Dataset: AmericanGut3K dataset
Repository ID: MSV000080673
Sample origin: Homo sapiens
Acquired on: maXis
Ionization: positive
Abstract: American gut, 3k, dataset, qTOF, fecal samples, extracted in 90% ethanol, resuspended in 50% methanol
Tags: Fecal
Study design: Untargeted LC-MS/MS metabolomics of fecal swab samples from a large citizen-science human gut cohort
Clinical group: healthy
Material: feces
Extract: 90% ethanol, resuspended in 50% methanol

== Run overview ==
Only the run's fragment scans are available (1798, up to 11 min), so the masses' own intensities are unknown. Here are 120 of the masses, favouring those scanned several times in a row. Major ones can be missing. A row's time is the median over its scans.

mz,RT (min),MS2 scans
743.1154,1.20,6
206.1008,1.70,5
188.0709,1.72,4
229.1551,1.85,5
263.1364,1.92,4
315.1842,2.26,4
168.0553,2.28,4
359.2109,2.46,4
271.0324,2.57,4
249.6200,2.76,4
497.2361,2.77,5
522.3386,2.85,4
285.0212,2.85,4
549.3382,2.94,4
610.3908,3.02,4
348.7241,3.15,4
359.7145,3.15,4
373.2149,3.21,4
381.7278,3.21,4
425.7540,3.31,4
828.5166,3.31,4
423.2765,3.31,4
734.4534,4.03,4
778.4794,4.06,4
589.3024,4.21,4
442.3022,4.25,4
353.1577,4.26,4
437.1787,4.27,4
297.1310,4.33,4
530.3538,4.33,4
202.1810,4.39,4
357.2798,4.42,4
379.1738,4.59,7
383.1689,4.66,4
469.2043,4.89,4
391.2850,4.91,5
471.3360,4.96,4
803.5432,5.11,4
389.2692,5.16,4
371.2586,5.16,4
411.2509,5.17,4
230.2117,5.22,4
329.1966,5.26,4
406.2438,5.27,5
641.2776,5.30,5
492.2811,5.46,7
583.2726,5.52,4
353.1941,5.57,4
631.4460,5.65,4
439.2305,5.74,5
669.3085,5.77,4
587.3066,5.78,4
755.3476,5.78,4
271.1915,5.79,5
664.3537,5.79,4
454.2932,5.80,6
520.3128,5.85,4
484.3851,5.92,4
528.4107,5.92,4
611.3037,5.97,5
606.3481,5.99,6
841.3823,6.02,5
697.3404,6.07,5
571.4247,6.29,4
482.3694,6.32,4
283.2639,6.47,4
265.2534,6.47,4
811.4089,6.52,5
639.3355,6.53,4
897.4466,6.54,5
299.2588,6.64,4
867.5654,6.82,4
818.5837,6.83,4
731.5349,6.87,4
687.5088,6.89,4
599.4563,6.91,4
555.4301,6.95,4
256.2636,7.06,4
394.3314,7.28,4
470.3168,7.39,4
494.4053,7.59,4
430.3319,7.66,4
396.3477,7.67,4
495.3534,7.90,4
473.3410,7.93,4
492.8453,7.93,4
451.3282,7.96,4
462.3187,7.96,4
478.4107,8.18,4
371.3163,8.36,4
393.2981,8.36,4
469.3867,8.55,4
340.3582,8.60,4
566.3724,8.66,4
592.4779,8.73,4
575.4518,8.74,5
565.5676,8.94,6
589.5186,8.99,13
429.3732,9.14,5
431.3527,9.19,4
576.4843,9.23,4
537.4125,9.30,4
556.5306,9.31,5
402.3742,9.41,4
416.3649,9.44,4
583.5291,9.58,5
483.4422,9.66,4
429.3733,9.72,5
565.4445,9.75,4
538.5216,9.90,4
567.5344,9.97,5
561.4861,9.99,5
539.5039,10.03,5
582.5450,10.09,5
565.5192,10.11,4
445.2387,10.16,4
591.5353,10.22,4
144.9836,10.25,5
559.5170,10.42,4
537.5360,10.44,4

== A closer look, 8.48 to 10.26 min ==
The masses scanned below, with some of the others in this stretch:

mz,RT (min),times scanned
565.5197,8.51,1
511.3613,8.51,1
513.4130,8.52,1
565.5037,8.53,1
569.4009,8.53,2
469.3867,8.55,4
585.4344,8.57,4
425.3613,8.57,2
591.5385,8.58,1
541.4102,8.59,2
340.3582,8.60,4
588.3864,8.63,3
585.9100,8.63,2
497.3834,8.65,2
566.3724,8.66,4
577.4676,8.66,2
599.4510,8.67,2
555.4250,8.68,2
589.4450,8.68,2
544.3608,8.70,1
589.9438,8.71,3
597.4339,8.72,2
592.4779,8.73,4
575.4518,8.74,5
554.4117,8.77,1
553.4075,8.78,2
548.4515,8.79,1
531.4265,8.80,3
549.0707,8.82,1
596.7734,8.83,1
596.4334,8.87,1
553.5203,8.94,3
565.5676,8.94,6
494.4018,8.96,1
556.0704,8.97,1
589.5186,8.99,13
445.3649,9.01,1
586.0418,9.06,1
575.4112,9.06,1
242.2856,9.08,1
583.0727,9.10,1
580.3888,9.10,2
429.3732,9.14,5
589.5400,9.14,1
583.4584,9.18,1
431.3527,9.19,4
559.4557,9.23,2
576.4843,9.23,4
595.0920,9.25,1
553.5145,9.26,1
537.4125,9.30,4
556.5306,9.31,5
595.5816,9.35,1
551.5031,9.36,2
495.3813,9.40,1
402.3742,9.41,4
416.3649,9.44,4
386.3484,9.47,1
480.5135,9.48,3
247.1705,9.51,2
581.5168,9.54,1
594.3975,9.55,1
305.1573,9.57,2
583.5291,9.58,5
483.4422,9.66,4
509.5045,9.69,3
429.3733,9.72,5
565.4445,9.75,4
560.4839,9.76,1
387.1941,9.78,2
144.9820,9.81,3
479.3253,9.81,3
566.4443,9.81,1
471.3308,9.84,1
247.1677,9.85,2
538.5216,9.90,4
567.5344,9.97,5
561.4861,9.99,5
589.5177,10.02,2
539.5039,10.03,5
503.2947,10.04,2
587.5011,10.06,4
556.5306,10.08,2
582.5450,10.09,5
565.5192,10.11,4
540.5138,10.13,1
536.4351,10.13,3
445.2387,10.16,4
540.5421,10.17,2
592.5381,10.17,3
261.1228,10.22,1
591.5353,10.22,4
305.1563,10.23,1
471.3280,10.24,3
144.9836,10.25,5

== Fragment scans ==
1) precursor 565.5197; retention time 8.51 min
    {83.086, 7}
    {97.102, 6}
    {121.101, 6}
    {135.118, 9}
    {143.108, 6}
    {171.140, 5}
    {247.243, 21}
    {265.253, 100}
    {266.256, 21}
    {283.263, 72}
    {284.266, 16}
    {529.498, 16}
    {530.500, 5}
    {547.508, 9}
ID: The ion is C36H69O4+. Likely class: Fatty Acyls.
Peaks: m/z 83.086 C6H11+ | m/z 97.102 C7H13+ | m/z 121.101 C9H13+ | m/z 135.118 C10H15+ | m/z 143.108 C8H15O2+ | m/z 247.243 C18H31+ | m/z 265.253 C18H33O+ | m/z 283.263 C18H35O2+ | m/z 529.498 C36H65O2+ | m/z 547.508 C36H67O3+

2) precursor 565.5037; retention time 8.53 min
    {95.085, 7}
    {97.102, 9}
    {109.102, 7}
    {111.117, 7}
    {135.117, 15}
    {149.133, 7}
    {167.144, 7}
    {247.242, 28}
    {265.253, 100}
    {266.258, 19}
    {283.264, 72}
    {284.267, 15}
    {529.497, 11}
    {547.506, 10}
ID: Low-mass fragments fit 167.144 C11H19O+, 149.133 C11H17+, 135.117 C10H15+, 111.117 C8H15+, 109.102 C8H13+, 97.102 C7H13+. No confident formula. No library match.

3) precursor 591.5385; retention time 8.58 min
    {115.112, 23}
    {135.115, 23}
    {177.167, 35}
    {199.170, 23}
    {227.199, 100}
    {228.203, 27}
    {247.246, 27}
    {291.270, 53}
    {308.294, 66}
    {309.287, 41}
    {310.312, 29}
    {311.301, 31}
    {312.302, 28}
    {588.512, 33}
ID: Best ion formula, uncertain: C38H71O4+. This scan alone may not settle the call.

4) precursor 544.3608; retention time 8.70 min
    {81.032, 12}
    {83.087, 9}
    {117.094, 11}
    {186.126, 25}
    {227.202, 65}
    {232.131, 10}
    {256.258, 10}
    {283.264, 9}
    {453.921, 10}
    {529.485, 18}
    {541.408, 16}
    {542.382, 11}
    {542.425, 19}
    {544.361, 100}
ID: No confident formula. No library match.

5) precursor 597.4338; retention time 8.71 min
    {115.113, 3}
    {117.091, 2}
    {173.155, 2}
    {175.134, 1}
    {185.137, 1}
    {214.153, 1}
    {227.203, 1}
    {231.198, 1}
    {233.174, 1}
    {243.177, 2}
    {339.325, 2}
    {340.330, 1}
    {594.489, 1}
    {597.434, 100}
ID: Best ion formula, uncertain: C32H62NaO8+. This ion alone may not settle the call.

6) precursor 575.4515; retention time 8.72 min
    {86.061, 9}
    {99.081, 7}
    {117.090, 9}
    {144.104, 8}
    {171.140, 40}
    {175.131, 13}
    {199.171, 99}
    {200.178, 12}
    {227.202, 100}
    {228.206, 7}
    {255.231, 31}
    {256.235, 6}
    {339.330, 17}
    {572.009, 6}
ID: The ion is C32H63O8+. This scan alone may not settle the call.
Structure candidates for C32H62O8 [M+H]+, most likely first: CCCCCCCCCCCC(=O)OCCOCCOCCOCCOCCOC(=O)CCCCCCCCC: 0.10 | something else: 0.90
Peaks: m/z 99.081 C6H11O+ | m/z 199.171 C12H23O2+ | m/z 227.202 C14H27O2+

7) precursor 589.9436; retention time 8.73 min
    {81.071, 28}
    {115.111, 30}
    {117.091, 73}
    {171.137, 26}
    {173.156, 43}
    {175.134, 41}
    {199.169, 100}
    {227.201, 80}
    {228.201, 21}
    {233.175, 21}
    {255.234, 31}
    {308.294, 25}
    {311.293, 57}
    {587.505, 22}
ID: Low-mass fragments fit 81.071 C6H9+. No confident formula. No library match.

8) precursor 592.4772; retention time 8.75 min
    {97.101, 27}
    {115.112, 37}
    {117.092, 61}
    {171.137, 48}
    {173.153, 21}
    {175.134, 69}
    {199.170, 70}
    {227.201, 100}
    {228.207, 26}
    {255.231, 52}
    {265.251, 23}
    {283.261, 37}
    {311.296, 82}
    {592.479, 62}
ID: Best ion formula, uncertain: C32H66NO8+. This scan alone may not settle the call.
Peaks: m/z 97.101 C7H13+ | m/z 115.112 C7H15O+ | m/z 117.092 C6H13O2+ | m/z 173.153 C10H21O2+ | m/z 175.134 C9H19O3+ | m/z 199.170 C12H23O2+ | m/z 227.201 C14H27O2+ | m/z 255.231 C16H31O2+ | m/z 311.296 C20H39O2+ | m/z 592.479 C32H66NO8+ (precursor)

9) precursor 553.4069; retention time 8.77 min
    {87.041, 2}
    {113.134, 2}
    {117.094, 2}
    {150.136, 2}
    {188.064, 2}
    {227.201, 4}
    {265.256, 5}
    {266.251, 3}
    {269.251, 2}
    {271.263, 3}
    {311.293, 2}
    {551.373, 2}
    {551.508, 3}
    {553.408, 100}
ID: Best ion formula, uncertain: C30H58NaO7+. This ion alone may not settle the call.

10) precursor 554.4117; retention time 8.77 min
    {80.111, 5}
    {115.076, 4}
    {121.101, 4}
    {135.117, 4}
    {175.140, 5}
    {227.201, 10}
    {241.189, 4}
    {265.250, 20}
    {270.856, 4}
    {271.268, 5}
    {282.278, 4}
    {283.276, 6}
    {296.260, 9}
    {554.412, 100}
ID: Low-mass fragments fit 135.117 C10H15+, 121.101 C9H13+, 115.076 C6H11O2+. No confident formula. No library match.

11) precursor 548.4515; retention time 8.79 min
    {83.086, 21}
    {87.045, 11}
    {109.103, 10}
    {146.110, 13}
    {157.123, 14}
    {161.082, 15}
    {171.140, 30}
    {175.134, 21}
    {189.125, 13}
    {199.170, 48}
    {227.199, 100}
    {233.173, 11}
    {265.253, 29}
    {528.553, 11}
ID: Best ion formula, uncertain: C30H62NO7+. This scan alone may not settle the call.

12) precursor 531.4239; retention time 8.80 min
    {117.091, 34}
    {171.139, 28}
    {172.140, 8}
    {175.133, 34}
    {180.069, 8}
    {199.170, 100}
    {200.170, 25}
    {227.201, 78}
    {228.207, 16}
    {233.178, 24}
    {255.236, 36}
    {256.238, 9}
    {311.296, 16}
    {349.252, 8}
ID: The ion is C30H59O7+. This scan alone may not settle the call.
Peaks: m/z 117.091 C6H13O2+ | m/z 171.139 C10H19O2+ | m/z 175.133 C9H19O3+ | m/z 199.170 C12H23O2+ | m/z 227.201 C14H27O2+ | m/z 311.296 C20H39O2+

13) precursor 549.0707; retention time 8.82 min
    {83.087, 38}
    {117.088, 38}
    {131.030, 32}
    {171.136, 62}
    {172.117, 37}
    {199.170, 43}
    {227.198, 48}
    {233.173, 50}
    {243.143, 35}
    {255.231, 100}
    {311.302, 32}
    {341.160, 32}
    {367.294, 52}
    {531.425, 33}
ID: No confident formula. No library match.

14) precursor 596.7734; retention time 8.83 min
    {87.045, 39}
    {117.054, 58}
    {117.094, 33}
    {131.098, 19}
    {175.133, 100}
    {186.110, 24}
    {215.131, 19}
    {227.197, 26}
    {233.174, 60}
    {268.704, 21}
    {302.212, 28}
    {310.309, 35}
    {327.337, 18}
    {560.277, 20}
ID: Low-mass fragments fit 87.045 C4H7O2+. No confident formula. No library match.

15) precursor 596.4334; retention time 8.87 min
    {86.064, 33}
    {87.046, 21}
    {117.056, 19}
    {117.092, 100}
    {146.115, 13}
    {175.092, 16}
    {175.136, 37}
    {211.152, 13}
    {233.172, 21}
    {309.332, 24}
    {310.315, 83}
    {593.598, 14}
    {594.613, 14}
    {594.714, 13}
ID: Low-mass fragments fit 117.092 C6H13O2+. No confident formula. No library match.

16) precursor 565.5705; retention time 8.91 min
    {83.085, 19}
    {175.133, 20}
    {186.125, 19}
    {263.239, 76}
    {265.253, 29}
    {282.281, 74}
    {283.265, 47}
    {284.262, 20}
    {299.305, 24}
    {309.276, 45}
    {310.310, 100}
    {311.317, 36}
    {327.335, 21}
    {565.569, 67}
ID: Tentatively N-[2-(hexadecanoylamino)ethyl]octadecanamide, CCCCCCCCCCCCCCCCCC(=O)NCCNC(=O)CCCCCCCCCCCCCCC or a related isomer (C36H72N2O2, [M+H]+). This scan alone may not settle the call.
Peaks: m/z 263.239 C18H31O+ | m/z 265.253 C18H33O+ | m/z 282.281 C18H36NO+ | m/z 283.265 C18H35O2+ | m/z 310.310 C20H40NO+ | m/z 565.569 C36H73N2O2+ (precursor)

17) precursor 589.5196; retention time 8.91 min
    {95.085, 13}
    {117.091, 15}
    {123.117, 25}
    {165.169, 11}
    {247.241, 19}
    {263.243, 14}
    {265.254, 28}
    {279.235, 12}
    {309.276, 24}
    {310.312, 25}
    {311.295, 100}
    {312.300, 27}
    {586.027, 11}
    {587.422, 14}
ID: Best ion formula, uncertain: C38H69O4+.
Peaks: m/z 95.085 C7H11+ | m/z 117.091 C6H13O2+ | m/z 123.117 C9H15+ | m/z 265.254 C18H33O+ | m/z 311.295 C20H39O2+

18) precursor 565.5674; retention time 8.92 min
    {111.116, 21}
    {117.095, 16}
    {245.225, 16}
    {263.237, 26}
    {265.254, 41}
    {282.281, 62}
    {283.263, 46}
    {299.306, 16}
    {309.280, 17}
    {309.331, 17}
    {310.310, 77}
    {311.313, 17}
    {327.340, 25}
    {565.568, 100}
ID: The ion is C36H73N2O2+. Likely class: Fatty Acyls. This scan alone may not settle the call.
Peaks: m/z 111.116 C8H15+ | m/z 263.237 C18H31O+ | m/z 265.254 C18H33O+ | m/z 282.281 C18H36NO+ | m/z 283.263 C18H35O2+ | m/z 299.306 C18H39N2O+ | m/z 309.280 C20H37O2+ | m/z 565.568 C36H73N2O2+ (precursor)

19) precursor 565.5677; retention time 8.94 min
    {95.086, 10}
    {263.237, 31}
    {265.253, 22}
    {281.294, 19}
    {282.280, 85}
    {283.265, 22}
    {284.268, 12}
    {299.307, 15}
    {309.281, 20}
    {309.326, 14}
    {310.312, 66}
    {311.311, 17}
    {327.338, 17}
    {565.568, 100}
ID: Best ion formula, uncertain: C36H73N2O2+.
Structure candidates for C36H72N2O2 [M+H]+, most likely first: N-[2-(hexadecanoylamino)ethyl]octadecanamide, CCCCCCCCCCCCCCCCCC(=O)NCCNC(=O)CCCCCCCCCCCCCCC: 0.21 | N-[4-(hexadecanoylamino)butyl]hexadecanamide, CCCCCCCCCCCCCCCC(=O)NCCCCNC(=O)CCCCCCCCCCCCCCC: 0.09 | 2-[2-(octadecanoylamino)ethyl]hexadecanamide, CCCCCCCCCCCCCCCCCC(=O)NCCC(CCCCCCCCCCCCCC)C(N)=O: 0.04 | something else: 0.66
Peaks: m/z 95.086 C7H11+ | m/z 263.237 C18H31O+ | m/z 265.253 C18H33O+ | m/z 282.280 C18H36NO+ | m/z 283.265 C18H35O2+ | m/z 299.307 C18H39N2O+ | m/z 309.281 C20H37O2+ | m/z 310.312 C20H40NO+ | m/z 327.338 C20H43N2O+ | m/z 565.568 C36H73N2O2+ (precursor)

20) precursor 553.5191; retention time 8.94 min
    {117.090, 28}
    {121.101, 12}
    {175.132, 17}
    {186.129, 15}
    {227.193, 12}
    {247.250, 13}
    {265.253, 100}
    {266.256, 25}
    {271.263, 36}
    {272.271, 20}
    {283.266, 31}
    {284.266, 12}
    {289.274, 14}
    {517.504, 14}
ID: The ion is C35H69O4+.
Peaks: m/z 121.101 C9H13+ | m/z 265.253 C18H33O+ | m/z 271.263 C17H35O2+ | m/z 289.274 C17H37O3+

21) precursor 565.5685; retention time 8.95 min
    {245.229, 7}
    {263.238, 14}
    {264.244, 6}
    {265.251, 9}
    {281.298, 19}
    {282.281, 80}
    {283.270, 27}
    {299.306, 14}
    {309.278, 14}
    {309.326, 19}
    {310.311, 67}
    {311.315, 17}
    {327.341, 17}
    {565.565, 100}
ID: Best ion formula, uncertain: C36H73N2O2+.
Structure candidates for C36H72N2O2 [M+H]+, most likely first: N-[2-(hexadecanoylamino)ethyl]octadecanamide, CCCCCCCCCCCCCCCCCC(=O)NCCNC(=O)CCCCCCCCCCCCCCC: 0.20 | N-[4-(hexadecanoylamino)butyl]hexadecanamide, CCCCCCCCCCCCCCCC(=O)NCCCCNC(=O)CCCCCCCCCCCCCCC: 0.07 | something else: 0.73
Peaks: m/z 263.238 C18H31O+ | m/z 282.281 C18H36NO+ | m/z 299.306 C18H39N2O+ | m/z 309.278 C20H37O2+ | m/z 309.326 C20H41N2+ | m/z 310.311 C20H40NO+ | m/z 565.565 C36H73N2O2+ (precursor)

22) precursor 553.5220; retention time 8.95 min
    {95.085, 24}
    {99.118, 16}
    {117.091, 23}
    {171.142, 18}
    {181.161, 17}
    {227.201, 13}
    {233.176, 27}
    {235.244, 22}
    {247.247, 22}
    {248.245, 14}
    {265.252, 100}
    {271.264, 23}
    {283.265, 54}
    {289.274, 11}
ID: The ion is C35H69O4+. This scan alone may not settle the call.

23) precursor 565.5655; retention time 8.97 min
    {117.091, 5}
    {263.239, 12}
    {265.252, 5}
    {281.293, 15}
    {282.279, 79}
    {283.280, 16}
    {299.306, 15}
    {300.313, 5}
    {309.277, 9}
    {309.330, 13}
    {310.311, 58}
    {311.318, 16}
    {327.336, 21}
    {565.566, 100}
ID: [M+H]+ of C36H72N2O2; probably N-[2-(hexadecanoylamino)ethyl]octadecanamide, CCCCCCCCCCCCCCCCCC(=O)NCCNC(=O)CCCCCCCCCCCCCCC or a near isomer. Likely class: Fatty Acyls. This scan alone may not settle the call.
Peaks: m/z 117.091 C6H13O2+ | m/z 282.279 C18H36NO+ | m/z 299.306 C18H39N2O+ | m/z 310.311 C20H40NO+ | m/z 565.566 C36H73N2O2+ (precursor)

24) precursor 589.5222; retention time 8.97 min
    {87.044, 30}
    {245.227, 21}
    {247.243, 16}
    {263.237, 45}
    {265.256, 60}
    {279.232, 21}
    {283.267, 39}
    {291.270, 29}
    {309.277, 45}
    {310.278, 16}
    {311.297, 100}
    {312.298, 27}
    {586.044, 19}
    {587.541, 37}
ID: The ion is C38H69O4+. This scan alone may not settle the call.

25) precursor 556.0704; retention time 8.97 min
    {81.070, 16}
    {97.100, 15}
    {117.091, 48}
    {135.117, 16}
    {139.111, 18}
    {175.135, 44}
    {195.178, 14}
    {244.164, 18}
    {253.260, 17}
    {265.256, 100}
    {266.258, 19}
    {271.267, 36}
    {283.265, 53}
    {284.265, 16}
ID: Low-mass fragments fit 135.117 C10H15+, 81.070 C6H9+. No confident formula. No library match.

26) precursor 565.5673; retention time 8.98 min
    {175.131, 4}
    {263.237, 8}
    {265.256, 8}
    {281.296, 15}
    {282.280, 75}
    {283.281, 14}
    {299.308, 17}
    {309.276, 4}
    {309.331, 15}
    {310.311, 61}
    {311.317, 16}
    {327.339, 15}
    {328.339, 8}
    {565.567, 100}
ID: [M+H]+ of C36H72N2O2; probably N-[2-(hexadecanoylamino)ethyl]octadecanamide, CCCCCCCCCCCCCCCCCC(=O)NCCNC(=O)CCCCCCCCCCCCCCC or a near isomer. Likely class: Fatty Acyls. This scan alone may not settle the call.
Peaks: m/z 263.237 C18H31O+ | m/z 281.296 C18H37N2+ | m/z 282.280 C18H36NO+ | m/z 310.311 C20H40NO+ | m/z 327.339 C20H43N2O+ | m/z 565.567 C36H73N2O2+ (precursor)

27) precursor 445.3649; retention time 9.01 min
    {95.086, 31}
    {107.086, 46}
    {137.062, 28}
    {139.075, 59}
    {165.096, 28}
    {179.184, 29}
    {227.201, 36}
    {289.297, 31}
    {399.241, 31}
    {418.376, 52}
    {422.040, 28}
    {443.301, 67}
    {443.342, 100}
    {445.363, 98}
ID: Low-mass fragments fit 107.086 C8H11+, 95.086 C7H11+. No confident formula. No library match.

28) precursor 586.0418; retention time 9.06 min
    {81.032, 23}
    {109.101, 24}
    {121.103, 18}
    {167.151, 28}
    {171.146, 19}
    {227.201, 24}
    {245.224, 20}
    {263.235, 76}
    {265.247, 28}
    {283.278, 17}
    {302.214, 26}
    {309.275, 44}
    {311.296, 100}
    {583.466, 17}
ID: Low-mass fragments fit 109.101 C8H13+. No confident formula. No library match.

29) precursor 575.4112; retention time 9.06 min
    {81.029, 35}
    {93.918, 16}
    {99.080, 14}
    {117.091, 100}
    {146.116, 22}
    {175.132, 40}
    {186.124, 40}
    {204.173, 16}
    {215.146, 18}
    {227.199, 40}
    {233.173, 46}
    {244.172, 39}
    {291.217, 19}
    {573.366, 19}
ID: No confident formula. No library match.

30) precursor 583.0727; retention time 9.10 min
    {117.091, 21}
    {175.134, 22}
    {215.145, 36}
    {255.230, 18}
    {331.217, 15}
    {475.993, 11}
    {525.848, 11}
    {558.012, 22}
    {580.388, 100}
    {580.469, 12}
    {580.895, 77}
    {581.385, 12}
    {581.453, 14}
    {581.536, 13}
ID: No confident formula. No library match.

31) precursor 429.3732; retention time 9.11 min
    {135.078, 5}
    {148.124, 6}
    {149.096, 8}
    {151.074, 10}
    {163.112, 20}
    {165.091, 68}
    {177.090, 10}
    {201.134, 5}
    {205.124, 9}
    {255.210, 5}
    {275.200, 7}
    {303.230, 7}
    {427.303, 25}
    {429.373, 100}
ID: The ion is C29H49O2+.
Peaks: m/z 149.096 C10H13O+ | m/z 163.112 C11H15O+ | m/z 165.091 C10H13O2+ | m/z 429.373 C29H49O2+ (precursor)

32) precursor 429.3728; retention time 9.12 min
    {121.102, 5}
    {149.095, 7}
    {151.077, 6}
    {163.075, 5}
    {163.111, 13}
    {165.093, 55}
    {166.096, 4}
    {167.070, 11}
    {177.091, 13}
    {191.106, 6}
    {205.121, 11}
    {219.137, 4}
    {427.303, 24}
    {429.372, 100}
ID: The ion is C29H49O2+.

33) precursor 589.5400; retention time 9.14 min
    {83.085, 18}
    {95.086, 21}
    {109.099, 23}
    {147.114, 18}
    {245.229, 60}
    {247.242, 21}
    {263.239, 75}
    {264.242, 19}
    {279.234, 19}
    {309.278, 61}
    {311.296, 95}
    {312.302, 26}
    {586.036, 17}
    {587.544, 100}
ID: Low-mass fragments fit 95.086 C7H11+. No confident formula. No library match.

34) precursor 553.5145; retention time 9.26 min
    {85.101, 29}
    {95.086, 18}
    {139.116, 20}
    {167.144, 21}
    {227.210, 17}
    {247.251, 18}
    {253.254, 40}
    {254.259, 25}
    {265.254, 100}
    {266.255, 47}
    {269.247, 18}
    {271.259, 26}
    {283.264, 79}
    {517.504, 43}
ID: Low-mass fragments fit 167.144 C11H19O+, 95.086 C7H11+, 85.101 C6H13+. No confident formula. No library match.

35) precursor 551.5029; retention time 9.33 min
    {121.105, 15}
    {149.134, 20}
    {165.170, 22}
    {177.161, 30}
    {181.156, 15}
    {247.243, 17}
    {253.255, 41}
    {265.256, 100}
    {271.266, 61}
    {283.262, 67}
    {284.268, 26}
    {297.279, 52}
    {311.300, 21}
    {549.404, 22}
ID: Best ion formula, uncertain: C35H67O4+. Much of the strong signal is not assigned to this ion.

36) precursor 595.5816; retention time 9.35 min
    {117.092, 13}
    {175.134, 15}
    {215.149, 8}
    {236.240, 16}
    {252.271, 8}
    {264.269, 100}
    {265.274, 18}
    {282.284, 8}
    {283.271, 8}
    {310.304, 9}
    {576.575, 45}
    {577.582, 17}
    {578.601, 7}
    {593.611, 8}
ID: Low-mass fragments fit 117.092 C6H13O2+. No confident formula. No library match.

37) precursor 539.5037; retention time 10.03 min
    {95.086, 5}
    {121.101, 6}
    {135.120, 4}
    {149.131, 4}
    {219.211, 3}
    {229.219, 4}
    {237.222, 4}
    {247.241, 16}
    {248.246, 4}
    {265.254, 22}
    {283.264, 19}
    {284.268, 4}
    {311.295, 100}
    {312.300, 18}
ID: The ion is C34H67O4+. Likely class: Fatty Acyls.
Peaks: m/z 95.086 C7H11+ | m/z 121.101 C9H13+ | m/z 237.222 C16H29O+ | m/z 265.254 C18H33O+ | m/z 283.264 C18H35O2+ | m/z 311.295 C20H39O2+

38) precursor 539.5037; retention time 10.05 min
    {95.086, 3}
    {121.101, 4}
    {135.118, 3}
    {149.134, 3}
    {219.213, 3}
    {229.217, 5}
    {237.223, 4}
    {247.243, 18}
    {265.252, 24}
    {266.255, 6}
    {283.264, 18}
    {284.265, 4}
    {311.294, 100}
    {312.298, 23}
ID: The ion is C34H67O4+. Likely class: Fatty Acyls.
Peaks: m/z 229.217 C14H29O2+ | m/z 237.223 C16H29O+ | m/z 247.243 C18H31+ | m/z 265.252 C18H33O+ | m/z 283.264 C18H35O2+ | m/z 311.294 C20H39O2+

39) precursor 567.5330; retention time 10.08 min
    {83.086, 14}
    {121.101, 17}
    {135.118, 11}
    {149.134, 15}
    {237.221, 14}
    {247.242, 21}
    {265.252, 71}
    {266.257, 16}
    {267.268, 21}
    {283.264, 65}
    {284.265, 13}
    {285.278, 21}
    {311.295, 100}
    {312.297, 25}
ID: The ion is C36H71O4+. Likely class: Fatty Acyls.
Peaks: m/z 83.086 C6H11+ | m/z 121.101 C9H13+ | m/z 135.118 C10H15+ | m/z 149.134 C11H17+ | m/z 237.221 C16H29O+ | m/z 247.242 C18H31+ | m/z 265.252 C18H33O+ | m/z 283.264 C18H35O2+ | m/z 311.295 C20H39O2+

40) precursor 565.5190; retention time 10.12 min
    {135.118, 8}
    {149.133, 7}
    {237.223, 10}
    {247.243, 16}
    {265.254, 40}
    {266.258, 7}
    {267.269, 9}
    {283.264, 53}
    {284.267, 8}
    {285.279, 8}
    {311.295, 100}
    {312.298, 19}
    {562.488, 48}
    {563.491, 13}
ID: The ion is C36H69O4+.
Peaks: m/z 149.133 C11H17+ | m/z 237.223 C16H29O+ | m/z 247.243 C18H31+ | m/z 265.254 C18H33O+ | m/z 267.269 C18H35O+ | m/z 283.264 C18H35O2+ | m/z 285.279 C18H37O2+ | m/z 311.295 C20H39O2+

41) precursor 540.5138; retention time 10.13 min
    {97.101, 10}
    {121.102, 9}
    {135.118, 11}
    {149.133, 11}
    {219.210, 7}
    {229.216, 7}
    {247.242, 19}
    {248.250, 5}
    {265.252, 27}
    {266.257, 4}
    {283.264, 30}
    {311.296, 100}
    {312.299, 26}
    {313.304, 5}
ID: Low-mass fragments fit 149.133 C11H17+, 121.102 C9H13+, 97.101 C7H13+. No confident formula. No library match.

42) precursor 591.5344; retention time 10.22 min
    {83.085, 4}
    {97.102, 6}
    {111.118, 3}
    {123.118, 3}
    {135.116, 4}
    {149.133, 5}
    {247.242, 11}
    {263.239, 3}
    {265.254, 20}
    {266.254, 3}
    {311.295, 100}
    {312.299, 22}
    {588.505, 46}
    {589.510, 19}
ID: The ion is C38H71O4+.
Peaks: m/z 97.102 C7H13+ | m/z 149.133 C11H17+ | m/z 247.242 C18H31+ | m/z 265.254 C18H33O+ | m/z 311.295 C20H39O2+

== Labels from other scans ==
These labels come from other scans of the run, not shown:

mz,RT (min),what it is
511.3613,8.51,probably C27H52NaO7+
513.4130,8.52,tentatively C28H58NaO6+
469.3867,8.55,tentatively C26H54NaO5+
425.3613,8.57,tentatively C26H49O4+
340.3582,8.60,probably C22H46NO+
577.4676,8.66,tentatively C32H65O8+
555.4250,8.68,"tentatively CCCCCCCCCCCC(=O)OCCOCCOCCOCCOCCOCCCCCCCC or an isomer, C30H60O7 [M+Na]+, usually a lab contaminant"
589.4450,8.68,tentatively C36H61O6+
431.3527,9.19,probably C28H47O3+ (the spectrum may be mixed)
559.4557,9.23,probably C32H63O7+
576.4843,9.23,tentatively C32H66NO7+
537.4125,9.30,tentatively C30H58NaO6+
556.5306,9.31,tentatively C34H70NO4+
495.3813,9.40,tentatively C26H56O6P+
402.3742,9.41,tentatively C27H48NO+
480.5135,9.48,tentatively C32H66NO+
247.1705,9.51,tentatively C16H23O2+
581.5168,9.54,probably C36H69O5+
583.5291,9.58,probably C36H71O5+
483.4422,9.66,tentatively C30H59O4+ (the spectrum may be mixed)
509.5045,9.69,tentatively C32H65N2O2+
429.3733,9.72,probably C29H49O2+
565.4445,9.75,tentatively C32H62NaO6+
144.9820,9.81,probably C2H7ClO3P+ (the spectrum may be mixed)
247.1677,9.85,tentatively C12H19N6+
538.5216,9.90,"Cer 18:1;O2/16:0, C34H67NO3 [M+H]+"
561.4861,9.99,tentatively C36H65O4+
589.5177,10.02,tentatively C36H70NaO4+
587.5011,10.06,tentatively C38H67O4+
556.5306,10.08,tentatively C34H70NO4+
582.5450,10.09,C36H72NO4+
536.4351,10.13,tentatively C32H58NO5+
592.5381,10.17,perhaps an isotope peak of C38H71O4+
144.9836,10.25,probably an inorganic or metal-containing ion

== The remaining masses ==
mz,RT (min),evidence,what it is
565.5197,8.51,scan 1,C36H69O4+
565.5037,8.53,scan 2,not assigned
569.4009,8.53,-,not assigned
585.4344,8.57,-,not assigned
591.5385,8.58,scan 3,tentatively C38H71O4+
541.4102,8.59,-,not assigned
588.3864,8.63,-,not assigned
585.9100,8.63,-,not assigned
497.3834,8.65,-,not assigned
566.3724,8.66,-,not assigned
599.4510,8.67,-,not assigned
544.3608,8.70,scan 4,not assigned
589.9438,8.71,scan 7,not assigned
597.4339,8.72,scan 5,tentatively C32H62NaO8+
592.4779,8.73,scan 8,tentatively C32H66NO8+
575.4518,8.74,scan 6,probably C32H63O8+
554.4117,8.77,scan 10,not assigned
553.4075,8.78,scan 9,tentatively C30H58NaO7+
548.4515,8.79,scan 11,tentatively C30H62NO7+
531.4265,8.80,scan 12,probably C30H59O7+
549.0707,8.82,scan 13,not assigned
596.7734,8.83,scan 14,not assigned
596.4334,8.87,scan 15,not assigned
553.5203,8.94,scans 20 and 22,C35H69O4+
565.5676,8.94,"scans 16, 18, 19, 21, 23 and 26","likely N-[2-(hexadecanoylamino)ethyl]octadecanamide or an isomer, C36H72N2O2 [M+H]+, usually a lab contaminant"
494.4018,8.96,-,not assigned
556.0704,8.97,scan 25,not assigned
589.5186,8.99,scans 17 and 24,tentatively C38H69O4+
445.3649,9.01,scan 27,not assigned
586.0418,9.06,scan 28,not assigned
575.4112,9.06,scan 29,not assigned
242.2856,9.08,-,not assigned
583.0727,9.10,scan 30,not assigned
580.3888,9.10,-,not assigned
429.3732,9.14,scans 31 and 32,C29H49O2+
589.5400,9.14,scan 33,not assigned
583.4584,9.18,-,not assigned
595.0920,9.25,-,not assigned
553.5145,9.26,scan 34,not assigned
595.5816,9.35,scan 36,not assigned
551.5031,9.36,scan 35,tentatively C35H67O4+ (the spectrum may be mixed)
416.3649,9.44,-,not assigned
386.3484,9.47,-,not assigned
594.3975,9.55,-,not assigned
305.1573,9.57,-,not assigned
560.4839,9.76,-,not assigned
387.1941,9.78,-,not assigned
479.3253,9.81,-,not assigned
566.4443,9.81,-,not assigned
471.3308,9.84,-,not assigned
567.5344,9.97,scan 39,C36H71O4+
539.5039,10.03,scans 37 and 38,C34H67O4+
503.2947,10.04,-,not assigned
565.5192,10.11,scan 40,C36H69O4+
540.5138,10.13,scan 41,not assigned
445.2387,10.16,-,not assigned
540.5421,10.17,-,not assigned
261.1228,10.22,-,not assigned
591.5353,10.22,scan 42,C38H71O4+
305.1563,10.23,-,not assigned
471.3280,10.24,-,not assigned